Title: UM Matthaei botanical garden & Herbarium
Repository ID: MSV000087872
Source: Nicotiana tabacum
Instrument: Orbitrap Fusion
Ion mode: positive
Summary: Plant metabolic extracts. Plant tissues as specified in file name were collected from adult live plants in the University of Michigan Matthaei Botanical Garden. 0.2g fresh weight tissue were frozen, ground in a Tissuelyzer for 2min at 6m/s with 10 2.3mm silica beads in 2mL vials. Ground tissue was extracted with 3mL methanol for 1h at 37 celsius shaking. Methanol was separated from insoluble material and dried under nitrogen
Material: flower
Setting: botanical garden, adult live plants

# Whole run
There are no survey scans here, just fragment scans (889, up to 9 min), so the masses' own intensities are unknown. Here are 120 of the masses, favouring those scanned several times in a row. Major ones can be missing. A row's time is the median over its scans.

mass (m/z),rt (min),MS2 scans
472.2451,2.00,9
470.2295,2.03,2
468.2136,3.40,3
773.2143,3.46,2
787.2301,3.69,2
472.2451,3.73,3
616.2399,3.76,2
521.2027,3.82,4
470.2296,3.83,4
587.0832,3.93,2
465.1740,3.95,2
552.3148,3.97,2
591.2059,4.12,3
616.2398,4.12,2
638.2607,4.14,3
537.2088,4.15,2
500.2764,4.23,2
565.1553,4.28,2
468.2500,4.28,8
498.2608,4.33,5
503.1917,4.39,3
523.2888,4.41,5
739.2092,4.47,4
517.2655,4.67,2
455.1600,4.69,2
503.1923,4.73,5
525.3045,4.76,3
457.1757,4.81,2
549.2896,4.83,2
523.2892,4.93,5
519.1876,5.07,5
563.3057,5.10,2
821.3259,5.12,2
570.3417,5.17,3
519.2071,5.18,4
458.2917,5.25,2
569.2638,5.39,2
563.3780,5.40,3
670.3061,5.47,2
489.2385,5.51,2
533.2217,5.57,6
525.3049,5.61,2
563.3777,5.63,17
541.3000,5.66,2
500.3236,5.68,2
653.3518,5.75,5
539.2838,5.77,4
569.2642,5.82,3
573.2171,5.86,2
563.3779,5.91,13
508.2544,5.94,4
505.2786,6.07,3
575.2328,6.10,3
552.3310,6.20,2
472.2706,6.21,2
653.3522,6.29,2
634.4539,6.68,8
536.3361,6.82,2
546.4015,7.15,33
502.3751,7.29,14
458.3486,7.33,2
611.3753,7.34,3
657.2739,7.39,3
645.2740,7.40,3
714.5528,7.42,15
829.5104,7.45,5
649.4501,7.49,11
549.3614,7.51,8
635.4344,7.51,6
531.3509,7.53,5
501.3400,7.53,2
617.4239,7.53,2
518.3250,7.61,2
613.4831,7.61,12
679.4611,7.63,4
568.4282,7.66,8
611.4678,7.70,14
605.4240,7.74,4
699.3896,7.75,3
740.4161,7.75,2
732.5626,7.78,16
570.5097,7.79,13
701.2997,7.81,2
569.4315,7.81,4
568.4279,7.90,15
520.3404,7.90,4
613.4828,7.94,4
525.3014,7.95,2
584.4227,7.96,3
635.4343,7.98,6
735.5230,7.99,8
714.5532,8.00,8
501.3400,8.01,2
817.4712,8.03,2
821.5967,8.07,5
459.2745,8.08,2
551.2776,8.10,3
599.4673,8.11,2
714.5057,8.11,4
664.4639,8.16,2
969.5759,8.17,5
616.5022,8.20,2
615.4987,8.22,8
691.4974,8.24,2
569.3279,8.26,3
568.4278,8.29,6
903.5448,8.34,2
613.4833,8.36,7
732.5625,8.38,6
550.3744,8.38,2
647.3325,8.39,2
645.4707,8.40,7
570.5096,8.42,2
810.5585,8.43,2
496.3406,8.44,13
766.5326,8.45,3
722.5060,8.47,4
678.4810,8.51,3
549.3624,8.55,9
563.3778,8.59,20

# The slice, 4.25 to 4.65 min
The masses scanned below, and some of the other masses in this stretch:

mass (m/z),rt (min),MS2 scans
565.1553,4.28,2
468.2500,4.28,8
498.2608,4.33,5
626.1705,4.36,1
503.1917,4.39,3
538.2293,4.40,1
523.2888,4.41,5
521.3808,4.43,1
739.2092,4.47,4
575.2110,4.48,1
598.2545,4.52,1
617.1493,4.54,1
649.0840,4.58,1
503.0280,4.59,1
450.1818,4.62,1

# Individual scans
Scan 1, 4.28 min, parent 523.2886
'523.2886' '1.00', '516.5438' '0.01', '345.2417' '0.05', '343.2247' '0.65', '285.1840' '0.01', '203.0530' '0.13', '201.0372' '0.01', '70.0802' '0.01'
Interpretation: Likely formula C26H44O9 ([M+Na]+, ion C26H44NaO9+). Estimated probability 0.96.
Peak formulas, by exact mass: 203.0530 = C6H12NaO6+; 343.2247 = C20H32NaO3+ loss of C6H12O6; 345.2417 = C20H34NaO3+ loss of C6H10O6; 523.2886 = precursor

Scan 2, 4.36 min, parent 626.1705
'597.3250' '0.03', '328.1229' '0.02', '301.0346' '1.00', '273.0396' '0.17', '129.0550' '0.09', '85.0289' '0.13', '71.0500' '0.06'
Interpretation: Likely formula C27H28O16 ([M+NH4]+, ion C27H32NO16+). Estimated probability 0.96.
Peak formulas, by exact mass: 71.0500 = C4H7O+; 85.0289 = C4H5O2+; 129.0550 = C6H9O3+; 273.0396 = C14H9O6+; 301.0346 = C15H9O7+

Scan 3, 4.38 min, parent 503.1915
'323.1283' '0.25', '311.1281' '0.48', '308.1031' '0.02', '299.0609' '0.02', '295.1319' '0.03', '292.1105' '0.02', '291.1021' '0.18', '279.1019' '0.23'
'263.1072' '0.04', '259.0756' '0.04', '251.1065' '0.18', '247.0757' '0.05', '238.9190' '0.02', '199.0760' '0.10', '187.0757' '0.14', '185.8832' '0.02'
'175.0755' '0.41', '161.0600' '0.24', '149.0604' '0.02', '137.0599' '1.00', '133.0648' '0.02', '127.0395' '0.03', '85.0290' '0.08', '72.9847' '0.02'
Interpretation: Ion formula C26H31O10+; adduct and structure open. Estimated probability 1.00.
Peak formulas, by exact mass: 85.0290 = C4H5O2+; 137.0599 = C8H9O2+; 161.0600 = C10H9O2+; 175.0755 = C11H11O2+; 187.0757 = C12H11O2+; 199.0760 = C13H11O2+; 247.0757 = C17H11O2+; 251.1065 = C17H15O2+; 279.1019 = C18H15O3+; 291.1021 = C19H15O3+; 311.1281 = C19H19O4+ loss of C7H12O6; 323.1283 = C20H19O4+ loss of C6H12O6

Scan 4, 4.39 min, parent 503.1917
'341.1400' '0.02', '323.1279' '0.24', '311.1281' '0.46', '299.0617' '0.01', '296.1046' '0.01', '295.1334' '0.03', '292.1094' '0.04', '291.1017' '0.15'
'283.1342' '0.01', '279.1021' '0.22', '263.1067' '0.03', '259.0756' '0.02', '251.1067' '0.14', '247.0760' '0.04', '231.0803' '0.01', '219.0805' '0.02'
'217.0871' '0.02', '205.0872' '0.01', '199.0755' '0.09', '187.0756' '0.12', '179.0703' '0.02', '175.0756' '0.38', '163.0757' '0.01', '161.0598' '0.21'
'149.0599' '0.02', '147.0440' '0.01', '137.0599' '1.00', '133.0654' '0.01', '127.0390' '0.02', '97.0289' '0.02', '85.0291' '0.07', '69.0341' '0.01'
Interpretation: Ion formula C26H31O10+; adduct and structure open. Estimated probability 1.00.
Peak formulas, by exact mass: 85.0291 = C4H5O2+; 137.0599 = C8H9O2+; 161.0598 = C10H9O2+; 175.0756 = C11H11O2+; 187.0756 = C12H11O2+; 199.0755 = C13H11O2+; 247.0760 = C17H11O2+; 251.1067 = C17H15O2+; 279.1021 = C18H15O3+; 291.1017 = C19H15O3+; 311.1281 = C19H19O4+ loss of C7H12O6; 323.1279 = C20H19O4+ loss of C6H12O6

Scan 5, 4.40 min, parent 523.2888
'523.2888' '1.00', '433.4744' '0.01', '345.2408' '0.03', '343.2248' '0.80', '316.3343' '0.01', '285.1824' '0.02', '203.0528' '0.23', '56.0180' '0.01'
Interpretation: Likely formula C26H44O9 ([M+Na]+, ion C26H44NaO9+). Estimated probability 0.95.
Peak formulas, by exact mass: 203.0528 = C6H12NaO6+; 343.2248 = C20H32NaO3+ loss of C6H12O6; 523.2888 = precursor

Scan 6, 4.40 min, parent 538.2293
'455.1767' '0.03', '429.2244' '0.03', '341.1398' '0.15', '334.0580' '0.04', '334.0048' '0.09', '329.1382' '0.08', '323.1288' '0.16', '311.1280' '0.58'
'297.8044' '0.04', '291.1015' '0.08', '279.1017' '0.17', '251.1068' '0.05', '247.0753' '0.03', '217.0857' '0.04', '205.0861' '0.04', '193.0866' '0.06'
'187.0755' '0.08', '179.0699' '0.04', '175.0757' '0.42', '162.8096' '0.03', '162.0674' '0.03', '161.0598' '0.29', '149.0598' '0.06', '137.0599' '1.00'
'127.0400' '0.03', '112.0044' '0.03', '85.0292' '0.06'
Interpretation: Tentative: Dehydrodiconiferyl alcohol 4-O-beta-D-glucopyranoside (C26H32O11, [M+NH4]+), COc1cc(C2Oc3c(OC)cc(C=CCO)cc3C2CO)ccc1OC1OC(CO)C(O)C(O)C1O, or a close isomer.
Peak formulas, by exact mass: 85.0292 = C4H5O2+; 137.0599 = C8H9O2+; 149.0598 = C9H9O2+; 161.0598 = C10H9O2+; 175.0757 = C11H11O2+; 187.0755 = C12H11O2+; 193.0866 = C11H13O3+; 205.0861 = C12H13O3+; 217.0857 = C13H13O3+; 247.0753 = C17H11O2+; 251.1068 = C17H15O2+; 279.1017 = C18H15O3+; 291.1015 = C19H15O3+; 311.1280 = C19H19O4+; 329.1382 = C19H21O5+; 341.1398 = C20H21O5+ loss of C6H15NO6

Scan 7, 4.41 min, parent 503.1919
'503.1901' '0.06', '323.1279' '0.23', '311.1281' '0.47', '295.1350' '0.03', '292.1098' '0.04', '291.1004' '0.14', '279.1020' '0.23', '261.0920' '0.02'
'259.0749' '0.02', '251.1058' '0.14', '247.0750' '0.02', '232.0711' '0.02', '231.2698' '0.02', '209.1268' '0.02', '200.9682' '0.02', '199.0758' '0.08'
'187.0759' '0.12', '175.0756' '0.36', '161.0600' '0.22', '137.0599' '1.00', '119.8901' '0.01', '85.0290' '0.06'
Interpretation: Appears at about the same time as scan 6, and together they fit one molecule, C26H32O11, as [M+NH4]+ there and [M+H-H2O]+ here. The ion is then C26H31O10+.
Peak formulas, by exact mass: 85.0290 = C4H5O2+; 137.0599 = C8H9O2+; 161.0600 = C10H9O2+; 175.0756 = C11H11O2+; 187.0759 = C12H11O2+; 199.0758 = C13H11O2+; 279.1020 = C18H15O3+; 311.1281 = C19H19O4+ loss of C7H12O6; 323.1279 = C20H19O4+ loss of C6H12O6; 503.1901 = precursor

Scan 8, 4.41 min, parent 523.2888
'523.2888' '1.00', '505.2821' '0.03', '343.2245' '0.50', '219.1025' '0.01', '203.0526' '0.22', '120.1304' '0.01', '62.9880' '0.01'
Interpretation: Ion formula C26H44NaO9+; adduct and structure open. Estimated probability 0.97.
Peak formulas, by exact mass: 203.0526 = C6H12NaO6+; 343.2245 = C20H32NaO3+ loss of C6H12O6; 523.2888 = precursor

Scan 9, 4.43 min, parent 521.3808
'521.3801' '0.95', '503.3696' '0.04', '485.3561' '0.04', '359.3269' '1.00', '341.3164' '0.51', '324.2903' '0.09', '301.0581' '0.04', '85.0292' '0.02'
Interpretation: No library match. Candidate ion formulas, none certain: C26H53N2O8+, score 0.83. Top candidate: [M+H]+ of C26H52N2O8. If C26H53N2O8+: assigned product ions: 503.3696 C26H51N2O7+, 359.3269 C20H43N2O3+, 341.3164 C20H41N2O2+, 324.2903 C20H38NO2+. Precursor loses C6H10O5 to 359.3269, C6H12O6 to 341.3164.

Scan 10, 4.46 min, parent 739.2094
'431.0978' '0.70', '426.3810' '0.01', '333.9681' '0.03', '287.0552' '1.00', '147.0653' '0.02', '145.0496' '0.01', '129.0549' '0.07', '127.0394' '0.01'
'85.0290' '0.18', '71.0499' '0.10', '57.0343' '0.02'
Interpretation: Likely formula C33H38O19 ([M+H]+, ion C33H39O19+). Estimated probability 0.92.
Peak formulas, by exact mass: 71.0499 = C4H7O+; 85.0290 = C4H5O2+; 129.0549 = C6H9O3+; 287.0552 = C15H11O6+; 431.0978 = C21H19O10+

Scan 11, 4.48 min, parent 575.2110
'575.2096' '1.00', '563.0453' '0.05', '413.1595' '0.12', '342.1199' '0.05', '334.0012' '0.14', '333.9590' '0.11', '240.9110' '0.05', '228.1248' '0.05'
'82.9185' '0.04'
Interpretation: Ion formula C27H36NaO12+; adduct and structure open. A better scan would help confirm this.

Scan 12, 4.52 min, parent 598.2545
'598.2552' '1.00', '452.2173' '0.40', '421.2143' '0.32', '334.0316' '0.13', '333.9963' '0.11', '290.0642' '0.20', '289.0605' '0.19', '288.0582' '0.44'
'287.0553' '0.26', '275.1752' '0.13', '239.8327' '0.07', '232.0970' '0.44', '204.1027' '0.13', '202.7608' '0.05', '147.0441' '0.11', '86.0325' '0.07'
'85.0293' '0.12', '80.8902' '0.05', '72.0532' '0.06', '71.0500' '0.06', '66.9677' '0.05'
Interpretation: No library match. No formula scored well. Fragments with one fitting formula: 85.0293 C4H5O2+, 71.0500 C4H7O+.

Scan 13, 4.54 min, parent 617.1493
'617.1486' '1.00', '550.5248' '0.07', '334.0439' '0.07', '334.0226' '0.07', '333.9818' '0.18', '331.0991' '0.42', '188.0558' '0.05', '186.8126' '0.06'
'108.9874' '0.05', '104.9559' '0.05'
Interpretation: Ion formula C27H30NaO15+; adduct and structure open. A better scan would help confirm this.

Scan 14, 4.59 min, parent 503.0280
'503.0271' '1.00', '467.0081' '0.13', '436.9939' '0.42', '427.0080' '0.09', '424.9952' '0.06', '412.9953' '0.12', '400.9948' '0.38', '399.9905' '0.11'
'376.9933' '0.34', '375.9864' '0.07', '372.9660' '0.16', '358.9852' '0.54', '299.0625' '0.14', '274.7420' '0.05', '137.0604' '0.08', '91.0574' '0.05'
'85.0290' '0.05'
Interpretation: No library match. No formula scored well. Precursor loses 2 H2O to 467.0081. Fragments with one fitting formula: 137.0604 C8H9O2+, 85.0290 C4H5O2+.

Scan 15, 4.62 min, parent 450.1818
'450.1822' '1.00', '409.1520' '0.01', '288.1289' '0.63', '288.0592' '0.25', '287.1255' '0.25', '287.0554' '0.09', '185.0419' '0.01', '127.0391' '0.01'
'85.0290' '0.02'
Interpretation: Ion formula probably C21H30NaO9+. What was isolated is the M+1 isotope of that ion.

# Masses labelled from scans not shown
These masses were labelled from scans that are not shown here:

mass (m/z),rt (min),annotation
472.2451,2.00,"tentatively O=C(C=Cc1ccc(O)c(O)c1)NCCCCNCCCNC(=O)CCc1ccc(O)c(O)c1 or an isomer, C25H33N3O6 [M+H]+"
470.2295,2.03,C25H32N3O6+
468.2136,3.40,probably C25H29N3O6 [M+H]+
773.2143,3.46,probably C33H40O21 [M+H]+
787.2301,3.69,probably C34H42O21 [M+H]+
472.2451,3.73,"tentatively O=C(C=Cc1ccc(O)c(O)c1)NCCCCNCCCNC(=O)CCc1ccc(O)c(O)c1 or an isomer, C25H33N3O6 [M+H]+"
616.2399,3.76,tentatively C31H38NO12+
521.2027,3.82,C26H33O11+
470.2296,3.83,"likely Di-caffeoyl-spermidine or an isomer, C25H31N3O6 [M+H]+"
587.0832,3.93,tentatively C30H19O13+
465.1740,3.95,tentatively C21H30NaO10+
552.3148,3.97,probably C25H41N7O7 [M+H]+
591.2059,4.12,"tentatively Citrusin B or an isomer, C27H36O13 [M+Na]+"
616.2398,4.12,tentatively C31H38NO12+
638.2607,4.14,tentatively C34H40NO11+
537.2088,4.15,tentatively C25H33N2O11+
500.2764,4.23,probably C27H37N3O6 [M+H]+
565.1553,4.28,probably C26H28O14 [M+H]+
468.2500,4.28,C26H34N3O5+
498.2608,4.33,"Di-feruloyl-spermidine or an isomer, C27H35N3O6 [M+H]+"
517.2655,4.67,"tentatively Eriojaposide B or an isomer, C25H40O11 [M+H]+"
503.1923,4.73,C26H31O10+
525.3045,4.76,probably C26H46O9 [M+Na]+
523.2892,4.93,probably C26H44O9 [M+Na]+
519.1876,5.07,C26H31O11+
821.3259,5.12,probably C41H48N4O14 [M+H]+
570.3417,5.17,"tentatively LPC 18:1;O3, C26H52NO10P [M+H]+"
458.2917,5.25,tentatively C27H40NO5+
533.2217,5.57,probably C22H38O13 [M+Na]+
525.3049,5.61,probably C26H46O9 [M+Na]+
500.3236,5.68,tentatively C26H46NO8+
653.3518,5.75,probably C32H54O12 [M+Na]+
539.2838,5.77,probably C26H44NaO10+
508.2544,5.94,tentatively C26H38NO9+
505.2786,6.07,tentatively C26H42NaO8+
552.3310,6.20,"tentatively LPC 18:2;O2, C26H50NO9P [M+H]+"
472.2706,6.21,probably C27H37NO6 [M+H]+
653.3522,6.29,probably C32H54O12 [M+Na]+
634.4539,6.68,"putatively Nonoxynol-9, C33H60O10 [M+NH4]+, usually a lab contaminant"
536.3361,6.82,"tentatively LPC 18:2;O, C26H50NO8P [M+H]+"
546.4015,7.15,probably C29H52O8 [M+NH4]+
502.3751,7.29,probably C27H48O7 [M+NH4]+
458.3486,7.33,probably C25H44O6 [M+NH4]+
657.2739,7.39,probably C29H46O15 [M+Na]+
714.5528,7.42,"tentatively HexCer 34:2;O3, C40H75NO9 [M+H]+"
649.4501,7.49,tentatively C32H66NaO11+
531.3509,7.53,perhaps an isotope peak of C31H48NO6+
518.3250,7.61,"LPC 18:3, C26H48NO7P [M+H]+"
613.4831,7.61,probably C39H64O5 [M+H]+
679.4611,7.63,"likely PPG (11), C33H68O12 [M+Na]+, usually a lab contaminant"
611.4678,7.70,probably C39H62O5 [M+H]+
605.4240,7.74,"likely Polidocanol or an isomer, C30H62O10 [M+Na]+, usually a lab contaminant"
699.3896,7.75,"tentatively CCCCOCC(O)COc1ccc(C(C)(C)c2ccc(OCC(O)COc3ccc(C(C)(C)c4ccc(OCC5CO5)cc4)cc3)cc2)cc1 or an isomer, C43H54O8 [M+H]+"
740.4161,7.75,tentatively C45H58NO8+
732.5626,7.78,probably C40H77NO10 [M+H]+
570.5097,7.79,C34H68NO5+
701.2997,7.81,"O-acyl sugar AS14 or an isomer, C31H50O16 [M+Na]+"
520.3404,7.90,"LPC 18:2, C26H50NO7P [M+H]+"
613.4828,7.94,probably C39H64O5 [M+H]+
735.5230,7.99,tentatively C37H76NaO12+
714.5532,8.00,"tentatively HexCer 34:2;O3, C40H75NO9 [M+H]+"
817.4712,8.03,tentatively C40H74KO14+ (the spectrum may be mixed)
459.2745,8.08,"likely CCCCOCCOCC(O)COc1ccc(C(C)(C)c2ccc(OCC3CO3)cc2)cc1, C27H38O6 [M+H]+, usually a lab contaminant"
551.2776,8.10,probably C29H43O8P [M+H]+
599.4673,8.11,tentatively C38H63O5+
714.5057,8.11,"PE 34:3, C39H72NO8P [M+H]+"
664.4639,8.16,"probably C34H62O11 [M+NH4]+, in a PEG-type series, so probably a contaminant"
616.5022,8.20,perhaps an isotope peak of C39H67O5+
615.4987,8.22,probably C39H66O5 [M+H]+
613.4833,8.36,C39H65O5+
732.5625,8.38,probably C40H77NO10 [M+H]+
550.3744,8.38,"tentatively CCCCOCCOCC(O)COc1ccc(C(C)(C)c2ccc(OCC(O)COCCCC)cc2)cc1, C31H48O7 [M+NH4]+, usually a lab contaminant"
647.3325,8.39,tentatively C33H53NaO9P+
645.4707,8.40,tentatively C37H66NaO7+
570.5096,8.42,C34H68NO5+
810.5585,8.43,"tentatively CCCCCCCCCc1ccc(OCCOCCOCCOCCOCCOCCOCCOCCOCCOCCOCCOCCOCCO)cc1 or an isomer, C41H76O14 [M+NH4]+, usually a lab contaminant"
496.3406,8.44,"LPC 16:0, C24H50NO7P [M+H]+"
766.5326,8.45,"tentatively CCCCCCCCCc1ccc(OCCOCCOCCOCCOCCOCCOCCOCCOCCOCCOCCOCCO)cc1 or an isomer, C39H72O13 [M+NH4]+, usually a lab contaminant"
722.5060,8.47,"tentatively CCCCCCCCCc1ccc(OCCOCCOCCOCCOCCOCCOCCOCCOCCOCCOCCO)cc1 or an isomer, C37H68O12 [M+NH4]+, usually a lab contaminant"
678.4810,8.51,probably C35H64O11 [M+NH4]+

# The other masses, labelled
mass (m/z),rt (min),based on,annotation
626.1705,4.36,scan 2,probably C27H28O16 [M+NH4]+
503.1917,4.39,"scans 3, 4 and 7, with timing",probably [M+H-H2O]+ of the molecule that gives 538.2293 (C26H32O11)
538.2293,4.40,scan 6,"tentatively Dehydrodiconiferyl alcohol 4-O-beta-D-glucopyranoside or an isomer, C26H32O11 [M+NH4]+"
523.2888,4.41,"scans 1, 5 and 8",probably C26H44O9 [M+Na]+
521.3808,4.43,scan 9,unlabelled
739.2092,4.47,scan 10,probably C33H38O19 [M+H]+
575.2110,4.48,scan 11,probably C27H36NaO12+
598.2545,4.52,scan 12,unlabelled
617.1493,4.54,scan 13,probably C27H30NaO15+
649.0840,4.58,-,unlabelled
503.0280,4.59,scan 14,unlabelled
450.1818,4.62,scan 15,perhaps an isotope peak of C21H30NaO9+
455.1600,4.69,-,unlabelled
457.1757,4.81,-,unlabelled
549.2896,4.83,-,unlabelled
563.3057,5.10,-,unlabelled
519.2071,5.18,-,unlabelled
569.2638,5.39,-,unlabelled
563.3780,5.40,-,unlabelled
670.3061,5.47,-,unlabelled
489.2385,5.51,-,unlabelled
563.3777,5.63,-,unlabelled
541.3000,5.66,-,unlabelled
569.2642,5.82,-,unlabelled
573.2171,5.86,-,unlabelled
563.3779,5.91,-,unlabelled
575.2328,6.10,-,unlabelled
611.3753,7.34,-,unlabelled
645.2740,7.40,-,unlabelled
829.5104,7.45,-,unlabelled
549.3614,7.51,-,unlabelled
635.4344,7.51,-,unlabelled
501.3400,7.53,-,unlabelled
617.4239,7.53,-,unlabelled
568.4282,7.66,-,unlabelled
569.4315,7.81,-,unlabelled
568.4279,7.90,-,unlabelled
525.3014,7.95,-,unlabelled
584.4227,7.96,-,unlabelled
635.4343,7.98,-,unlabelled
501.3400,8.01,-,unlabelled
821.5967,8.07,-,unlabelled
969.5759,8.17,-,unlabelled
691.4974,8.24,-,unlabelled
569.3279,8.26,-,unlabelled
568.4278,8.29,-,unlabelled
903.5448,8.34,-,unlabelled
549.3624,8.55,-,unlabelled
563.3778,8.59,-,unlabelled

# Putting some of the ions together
- At 4.40 min, 2 masses probably come from one molecule, tentatively Dehydrodiconiferyl alcohol 4-O-beta-D-glucopyranoside or an isomer (C26H32O11): 538.2293 [M+NH4]+ and 503.1917 [M+H-H2O]+.